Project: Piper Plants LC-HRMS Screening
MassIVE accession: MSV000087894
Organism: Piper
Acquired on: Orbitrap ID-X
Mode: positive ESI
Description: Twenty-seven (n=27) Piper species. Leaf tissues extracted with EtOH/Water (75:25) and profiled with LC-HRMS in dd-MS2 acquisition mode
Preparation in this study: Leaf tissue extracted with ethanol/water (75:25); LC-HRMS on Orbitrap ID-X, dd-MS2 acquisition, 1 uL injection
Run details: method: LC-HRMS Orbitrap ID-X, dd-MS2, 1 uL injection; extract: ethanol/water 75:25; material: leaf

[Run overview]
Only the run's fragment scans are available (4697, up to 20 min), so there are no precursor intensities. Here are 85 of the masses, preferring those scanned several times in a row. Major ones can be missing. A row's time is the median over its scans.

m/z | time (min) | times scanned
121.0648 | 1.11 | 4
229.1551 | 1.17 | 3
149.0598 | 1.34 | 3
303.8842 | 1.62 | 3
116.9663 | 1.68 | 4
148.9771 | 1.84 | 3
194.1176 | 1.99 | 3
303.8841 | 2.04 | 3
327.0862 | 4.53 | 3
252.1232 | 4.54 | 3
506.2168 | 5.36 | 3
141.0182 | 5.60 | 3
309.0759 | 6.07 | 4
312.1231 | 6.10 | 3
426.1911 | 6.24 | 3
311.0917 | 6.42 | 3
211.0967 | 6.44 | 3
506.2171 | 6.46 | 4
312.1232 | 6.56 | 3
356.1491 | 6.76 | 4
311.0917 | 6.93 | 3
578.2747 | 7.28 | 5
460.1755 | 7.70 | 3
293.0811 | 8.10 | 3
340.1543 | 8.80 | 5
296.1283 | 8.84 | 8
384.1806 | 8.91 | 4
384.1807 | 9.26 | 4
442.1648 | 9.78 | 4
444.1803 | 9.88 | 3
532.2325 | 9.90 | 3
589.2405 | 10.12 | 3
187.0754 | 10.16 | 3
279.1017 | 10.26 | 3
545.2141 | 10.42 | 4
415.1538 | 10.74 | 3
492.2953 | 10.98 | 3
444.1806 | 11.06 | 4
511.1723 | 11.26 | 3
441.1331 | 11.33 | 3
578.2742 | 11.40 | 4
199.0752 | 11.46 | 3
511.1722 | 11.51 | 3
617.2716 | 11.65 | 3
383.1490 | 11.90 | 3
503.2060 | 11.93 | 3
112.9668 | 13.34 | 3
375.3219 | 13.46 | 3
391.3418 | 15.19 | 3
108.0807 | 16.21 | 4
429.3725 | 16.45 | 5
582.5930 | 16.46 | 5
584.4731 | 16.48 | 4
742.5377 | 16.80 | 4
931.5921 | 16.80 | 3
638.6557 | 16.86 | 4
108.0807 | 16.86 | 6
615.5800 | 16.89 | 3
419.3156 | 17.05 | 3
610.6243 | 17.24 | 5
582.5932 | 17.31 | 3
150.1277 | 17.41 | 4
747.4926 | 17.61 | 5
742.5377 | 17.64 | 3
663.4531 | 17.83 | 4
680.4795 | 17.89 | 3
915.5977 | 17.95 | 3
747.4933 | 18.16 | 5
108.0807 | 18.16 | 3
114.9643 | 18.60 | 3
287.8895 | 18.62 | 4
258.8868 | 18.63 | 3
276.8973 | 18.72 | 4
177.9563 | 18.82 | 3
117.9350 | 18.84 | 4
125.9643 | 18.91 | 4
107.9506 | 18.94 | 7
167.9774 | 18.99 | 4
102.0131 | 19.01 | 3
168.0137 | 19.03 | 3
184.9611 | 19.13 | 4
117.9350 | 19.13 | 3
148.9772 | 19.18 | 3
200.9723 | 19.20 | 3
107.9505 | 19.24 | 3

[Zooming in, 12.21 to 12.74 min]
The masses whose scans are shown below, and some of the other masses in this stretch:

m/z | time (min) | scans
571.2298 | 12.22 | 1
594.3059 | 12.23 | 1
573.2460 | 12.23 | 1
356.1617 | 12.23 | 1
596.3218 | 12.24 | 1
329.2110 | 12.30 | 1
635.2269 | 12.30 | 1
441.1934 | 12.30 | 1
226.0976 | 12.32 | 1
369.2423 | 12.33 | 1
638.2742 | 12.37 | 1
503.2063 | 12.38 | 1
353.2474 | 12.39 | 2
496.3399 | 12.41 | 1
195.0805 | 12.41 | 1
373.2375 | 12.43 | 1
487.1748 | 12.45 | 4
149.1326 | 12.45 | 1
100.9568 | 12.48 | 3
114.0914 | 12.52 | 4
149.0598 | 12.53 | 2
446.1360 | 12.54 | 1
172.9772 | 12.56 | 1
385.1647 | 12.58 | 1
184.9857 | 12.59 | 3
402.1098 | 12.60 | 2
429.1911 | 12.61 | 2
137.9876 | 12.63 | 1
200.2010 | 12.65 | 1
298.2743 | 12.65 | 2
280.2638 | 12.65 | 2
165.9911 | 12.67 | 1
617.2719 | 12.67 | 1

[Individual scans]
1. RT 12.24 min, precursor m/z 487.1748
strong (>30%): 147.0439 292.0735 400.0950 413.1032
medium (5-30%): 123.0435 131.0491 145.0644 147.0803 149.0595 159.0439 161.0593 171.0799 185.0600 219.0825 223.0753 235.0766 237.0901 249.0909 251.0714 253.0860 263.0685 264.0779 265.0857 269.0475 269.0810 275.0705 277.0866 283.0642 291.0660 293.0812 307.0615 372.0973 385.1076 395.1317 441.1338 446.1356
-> Fragments with one fitting formula: 123.0435 C7H7O2+.

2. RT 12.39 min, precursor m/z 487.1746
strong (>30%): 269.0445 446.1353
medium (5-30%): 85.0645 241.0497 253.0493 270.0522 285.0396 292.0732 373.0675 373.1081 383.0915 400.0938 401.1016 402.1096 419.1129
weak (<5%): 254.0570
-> Candidate ion formulas, none certain: C29H27O7+ 0.76. Assuming C29H27O7+: assigned product ions: 419.1129 C24H19O7+, 401.1016 C24H17O6+, 383.0915 C24H15O5+, 285.0396 C15H9O6+, 269.0445 C15H9O5+, 253.0493 C15H9O4+, 241.0497 C14H9O4+, 85.0645 C5H9O+.

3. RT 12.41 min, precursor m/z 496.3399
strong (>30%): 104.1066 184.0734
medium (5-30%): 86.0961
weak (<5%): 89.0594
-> Lipid: LPC 16:0 (C24H50NO7P, [M+H]+).
Peak assignments: 86.0961 = C5H12N+; 104.1066 = C5H14NO+; 184.0734 = C5H15NO4P+

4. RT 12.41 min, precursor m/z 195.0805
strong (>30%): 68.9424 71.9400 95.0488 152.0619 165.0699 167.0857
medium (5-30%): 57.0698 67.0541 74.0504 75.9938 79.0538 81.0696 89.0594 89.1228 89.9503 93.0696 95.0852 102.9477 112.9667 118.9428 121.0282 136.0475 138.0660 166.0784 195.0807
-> Ion formula C14H11O+; adduct and structure open.
Peak assignments: 79.0538 = C6H7+; 95.0488 = C6H7O+; 152.0619 = C12H8+•; 165.0699 = C13H9+ (CH2O lost); 166.0784 = C13H10+•; 167.0857 = C13H11+ (CO lost); 195.0807 = C14H11O+ (precursor)

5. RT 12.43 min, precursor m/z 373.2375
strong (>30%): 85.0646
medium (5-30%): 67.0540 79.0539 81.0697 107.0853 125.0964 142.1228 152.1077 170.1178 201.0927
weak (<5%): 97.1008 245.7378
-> Ion formula C23H33O4+; adduct and structure open.
Peak assignments: 67.0540 = C5H7+; 79.0539 = C6H7+; 81.0697 = C6H9+; 85.0646 = C5H9O+; 97.1008 = C7H13+; 107.0853 = C8H11+; 125.0964 = C8H13O+

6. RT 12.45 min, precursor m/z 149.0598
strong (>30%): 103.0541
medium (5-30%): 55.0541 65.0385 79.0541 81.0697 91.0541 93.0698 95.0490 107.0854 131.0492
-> Ion formula C9H9O2+; adduct and structure open.
Peak assignments: 65.0385 = C5H5+ (C4H4O2 lost); 79.0541 = C6H7+ (C3H2O2 lost); 91.0541 = C7H7+ (C2H2O2 lost); 93.0698 = C7H9+ (C2O2 lost); 95.0490 = C6H7O+ (C3H2O lost); 103.0541 = C8H7+ (CH2O2 lost); 131.0492 = C9H7O+ (H2O lost)

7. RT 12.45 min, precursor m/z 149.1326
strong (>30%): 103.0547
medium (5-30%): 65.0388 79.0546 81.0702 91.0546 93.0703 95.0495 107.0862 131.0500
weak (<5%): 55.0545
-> Ion formula C11H17+; adduct and structure open. Some main peaks are unassigned, so the spectrum may be mixed.

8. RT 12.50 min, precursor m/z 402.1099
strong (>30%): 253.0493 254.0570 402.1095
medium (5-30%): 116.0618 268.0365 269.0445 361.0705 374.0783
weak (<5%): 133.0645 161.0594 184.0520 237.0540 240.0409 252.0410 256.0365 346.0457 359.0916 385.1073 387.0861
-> Neutral losses: C2H4 to 374.0783. Candidate ion formulas, none certain: C20H21NO6P+ 0.26; C21H21ClNO5+ 0.11.

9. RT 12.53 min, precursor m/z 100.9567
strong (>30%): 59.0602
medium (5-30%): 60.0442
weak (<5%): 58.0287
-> No confident match or formula.

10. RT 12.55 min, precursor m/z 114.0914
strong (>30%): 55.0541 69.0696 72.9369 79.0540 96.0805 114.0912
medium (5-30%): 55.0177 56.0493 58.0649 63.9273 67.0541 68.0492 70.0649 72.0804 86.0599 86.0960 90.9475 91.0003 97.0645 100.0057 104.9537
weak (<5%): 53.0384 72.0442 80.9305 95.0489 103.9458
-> Likely formula C6H11NO ([M+H]+, ion C6H12NO+).
Peak assignments: 53.0384 = C4H5+ (C2H7NO lost); 55.0177 = C3H3O+ (C3H9N lost); 55.0541 = C4H7+ (C2H5NO lost); 56.0493 = C3H6N+ (C3H6O lost); 58.0649 = C3H8N+ (C3H4O lost); 67.0541 = C5H7+ (CH5NO lost); 68.0492 = C4H6N+ (C2H6O lost); 69.0696 = C5H9+ (CH3NO lost); 70.0649 = C4H8N+ (C2H4O lost); 72.0442 = C3H6NO+ (C3H6 lost); 72.0804 = C4H10N+ (C2H2O lost); 79.0540 = C6H7+ (H2O + NH3 lost); 86.0599 = C4H8NO+ (C2H4 lost); 86.0960 = C5H12N+ (CO lost); 96.0805 = C6H10N+ (H2O lost); 97.0645 = C6H9O+ (NH3 lost); 114.0912 = C6H12NO+ (precursor)
Structure candidates, most likely first: Caprolactam, OC1=NCCCCC1 as [M+H]+ (0.12); Aminocaproic acid, NCCCCCC(=O)O as [M+H-H2O]+ (0.04); Leucine, CC(C)CC(N)C(=O)O as [M+H-H2O]+ (0.04); 3-iminohexan-2-one, CCCC(=N)C(C)=O as [M+H]+ (0.03); none of these (0.77)

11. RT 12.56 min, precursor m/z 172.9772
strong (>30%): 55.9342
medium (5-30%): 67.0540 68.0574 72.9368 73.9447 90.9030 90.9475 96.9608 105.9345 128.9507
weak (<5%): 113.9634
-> Likely inorganic or metal-containing ion.

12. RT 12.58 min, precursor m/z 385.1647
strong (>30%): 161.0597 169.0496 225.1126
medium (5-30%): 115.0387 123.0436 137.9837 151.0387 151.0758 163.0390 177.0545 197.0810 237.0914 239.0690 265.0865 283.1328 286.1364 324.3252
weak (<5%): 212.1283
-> Tentative composition C22H25O6+. This scan alone may not settle the call.
Peak assignments: 115.0387 = C5H7O3+; 123.0436 = C7H7O2+; 151.0387 = C8H7O3+; 151.0758 = C9H11O2+; 161.0597 = C10H9O2+; 163.0390 = C9H7O3+; 169.0496 = C8H9O4+; 177.0545 = C10H9O3+; 197.0810 = C10H13O4+; 225.1126 = C12H17O4+; 237.0914 = C16H13O2+; 239.0690 = C15H11O3+; 283.1328 = C18H19O3+

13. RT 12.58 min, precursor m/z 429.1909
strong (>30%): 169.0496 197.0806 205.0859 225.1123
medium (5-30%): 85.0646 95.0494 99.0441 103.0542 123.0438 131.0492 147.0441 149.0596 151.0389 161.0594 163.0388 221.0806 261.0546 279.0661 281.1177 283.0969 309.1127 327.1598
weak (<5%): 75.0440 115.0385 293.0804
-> Tentative composition C24H29O7+.
Peak assignments: 75.0440 = C3H7O2+; 85.0646 = C5H9O+; 95.0494 = C6H7O+; 99.0441 = C5H7O2+; 103.0542 = C8H7+; 115.0385 = C5H7O3+; 123.0438 = C7H7O2+; 131.0492 = C9H7O+; 147.0441 = C9H7O2+; 149.0596 = C9H9O2+; 151.0389 = C8H7O3+; 161.0594 = C10H9O2+; 163.0388 = C9H7O3+; 169.0496 = C8H9O4+; 197.0806 = C10H13O4+; 205.0859 = C12H13O3+; 221.0806 = C12H13O4+; 225.1123 = C12H17O4+; 283.0969 = C17H15O4+

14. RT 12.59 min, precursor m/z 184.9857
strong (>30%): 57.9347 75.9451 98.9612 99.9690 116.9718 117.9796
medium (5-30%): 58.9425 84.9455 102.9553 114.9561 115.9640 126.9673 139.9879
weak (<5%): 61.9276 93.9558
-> Likely inorganic or metal-containing ion.

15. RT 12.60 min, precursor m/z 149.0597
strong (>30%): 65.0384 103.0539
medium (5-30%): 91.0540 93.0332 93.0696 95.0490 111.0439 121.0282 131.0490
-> Ion formula C9H9O2+; adduct and structure open.
Peak assignments: 65.0384 = C5H5+ (C4H4O2 lost); 91.0540 = C7H7+ (C2H2O2 lost); 93.0332 = C6H5O+ (C3H4O lost); 93.0696 = C7H9+ (C2O2 lost); 95.0490 = C6H7O+ (C3H2O lost); 103.0539 = C8H7+ (CH2O2 lost); 111.0439 = C6H7O2+ (C3H2 lost); 121.0282 = C7H5O2+ (C2H4 lost); 131.0490 = C9H7O+ (H2O lost)

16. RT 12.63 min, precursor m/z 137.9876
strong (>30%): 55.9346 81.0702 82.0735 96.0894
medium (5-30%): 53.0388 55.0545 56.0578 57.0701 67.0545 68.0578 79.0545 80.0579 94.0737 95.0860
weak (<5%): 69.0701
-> Unassigned.

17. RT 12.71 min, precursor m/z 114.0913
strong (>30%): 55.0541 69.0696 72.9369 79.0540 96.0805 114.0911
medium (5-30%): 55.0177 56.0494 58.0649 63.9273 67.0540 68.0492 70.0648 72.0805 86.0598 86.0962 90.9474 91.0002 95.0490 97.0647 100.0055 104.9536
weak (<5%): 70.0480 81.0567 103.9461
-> Ion formula C6H12NO+; adduct and structure open.
Peak assignments: 55.0177 = C3H3O+ (C3H9N lost); 55.0541 = C4H7+ (C2H5NO lost); 56.0494 = C3H6N+ (C3H6O lost); 58.0649 = C3H8N+ (C3H4O lost); 67.0540 = C5H7+ (CH5NO lost); 68.0492 = C4H6N+ (C2H6O lost); 69.0696 = C5H9+ (CH3NO lost); 70.0648 = C4H8N+ (C2H4O lost); 72.0805 = C4H10N+ (C2H2O lost); 79.0540 = C6H7+ (H2O + NH3 lost); 86.0598 = C4H8NO+ (C2H4 lost); 86.0962 = C5H12N+ (CO lost); 96.0805 = C6H10N+ (H2O lost); 97.0647 = C6H9O+ (NH3 lost); 114.0911 = C6H12NO+ (precursor)

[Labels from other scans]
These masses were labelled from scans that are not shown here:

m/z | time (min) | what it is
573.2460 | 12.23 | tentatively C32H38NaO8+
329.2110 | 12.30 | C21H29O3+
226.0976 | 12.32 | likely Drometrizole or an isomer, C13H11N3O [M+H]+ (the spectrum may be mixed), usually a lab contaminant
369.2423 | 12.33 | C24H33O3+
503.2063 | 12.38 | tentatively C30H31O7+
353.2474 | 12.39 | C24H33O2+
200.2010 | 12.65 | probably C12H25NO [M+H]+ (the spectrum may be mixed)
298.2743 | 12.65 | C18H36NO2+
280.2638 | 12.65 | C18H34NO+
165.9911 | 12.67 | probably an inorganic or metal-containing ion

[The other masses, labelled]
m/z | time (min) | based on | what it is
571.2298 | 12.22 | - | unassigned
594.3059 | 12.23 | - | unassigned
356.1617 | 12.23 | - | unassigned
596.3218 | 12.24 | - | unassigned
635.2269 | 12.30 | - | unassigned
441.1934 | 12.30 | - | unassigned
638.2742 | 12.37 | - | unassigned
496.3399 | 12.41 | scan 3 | LPC 16:0, C24H50NO7P [M+H]+
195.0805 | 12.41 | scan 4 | C14H11O+
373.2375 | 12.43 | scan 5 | C23H33O4+
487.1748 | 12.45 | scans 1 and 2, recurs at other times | unassigned (perhaps background, or a peak's tail)
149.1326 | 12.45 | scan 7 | probably C11H17+ (the spectrum may be mixed)
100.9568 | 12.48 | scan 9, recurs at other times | unassigned (perhaps background, or a peak's tail)
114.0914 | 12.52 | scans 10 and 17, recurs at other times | probably C6H11NO [M+H]+ (perhaps background, or a peak's tail)
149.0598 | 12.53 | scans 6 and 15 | C9H9O2+
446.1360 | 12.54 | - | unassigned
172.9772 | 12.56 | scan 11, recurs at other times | probably an inorganic or metal-containing ion (perhaps background, or a peak's tail)
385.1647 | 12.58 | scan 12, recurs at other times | tentatively C22H25O6+ (perhaps background, or a peak's tail)
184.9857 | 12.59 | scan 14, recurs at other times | probably an inorganic or metal-containing ion (perhaps background, or a peak's tail)
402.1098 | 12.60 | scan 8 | unassigned
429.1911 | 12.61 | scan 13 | tentatively C24H29O7+
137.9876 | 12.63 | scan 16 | unassigned
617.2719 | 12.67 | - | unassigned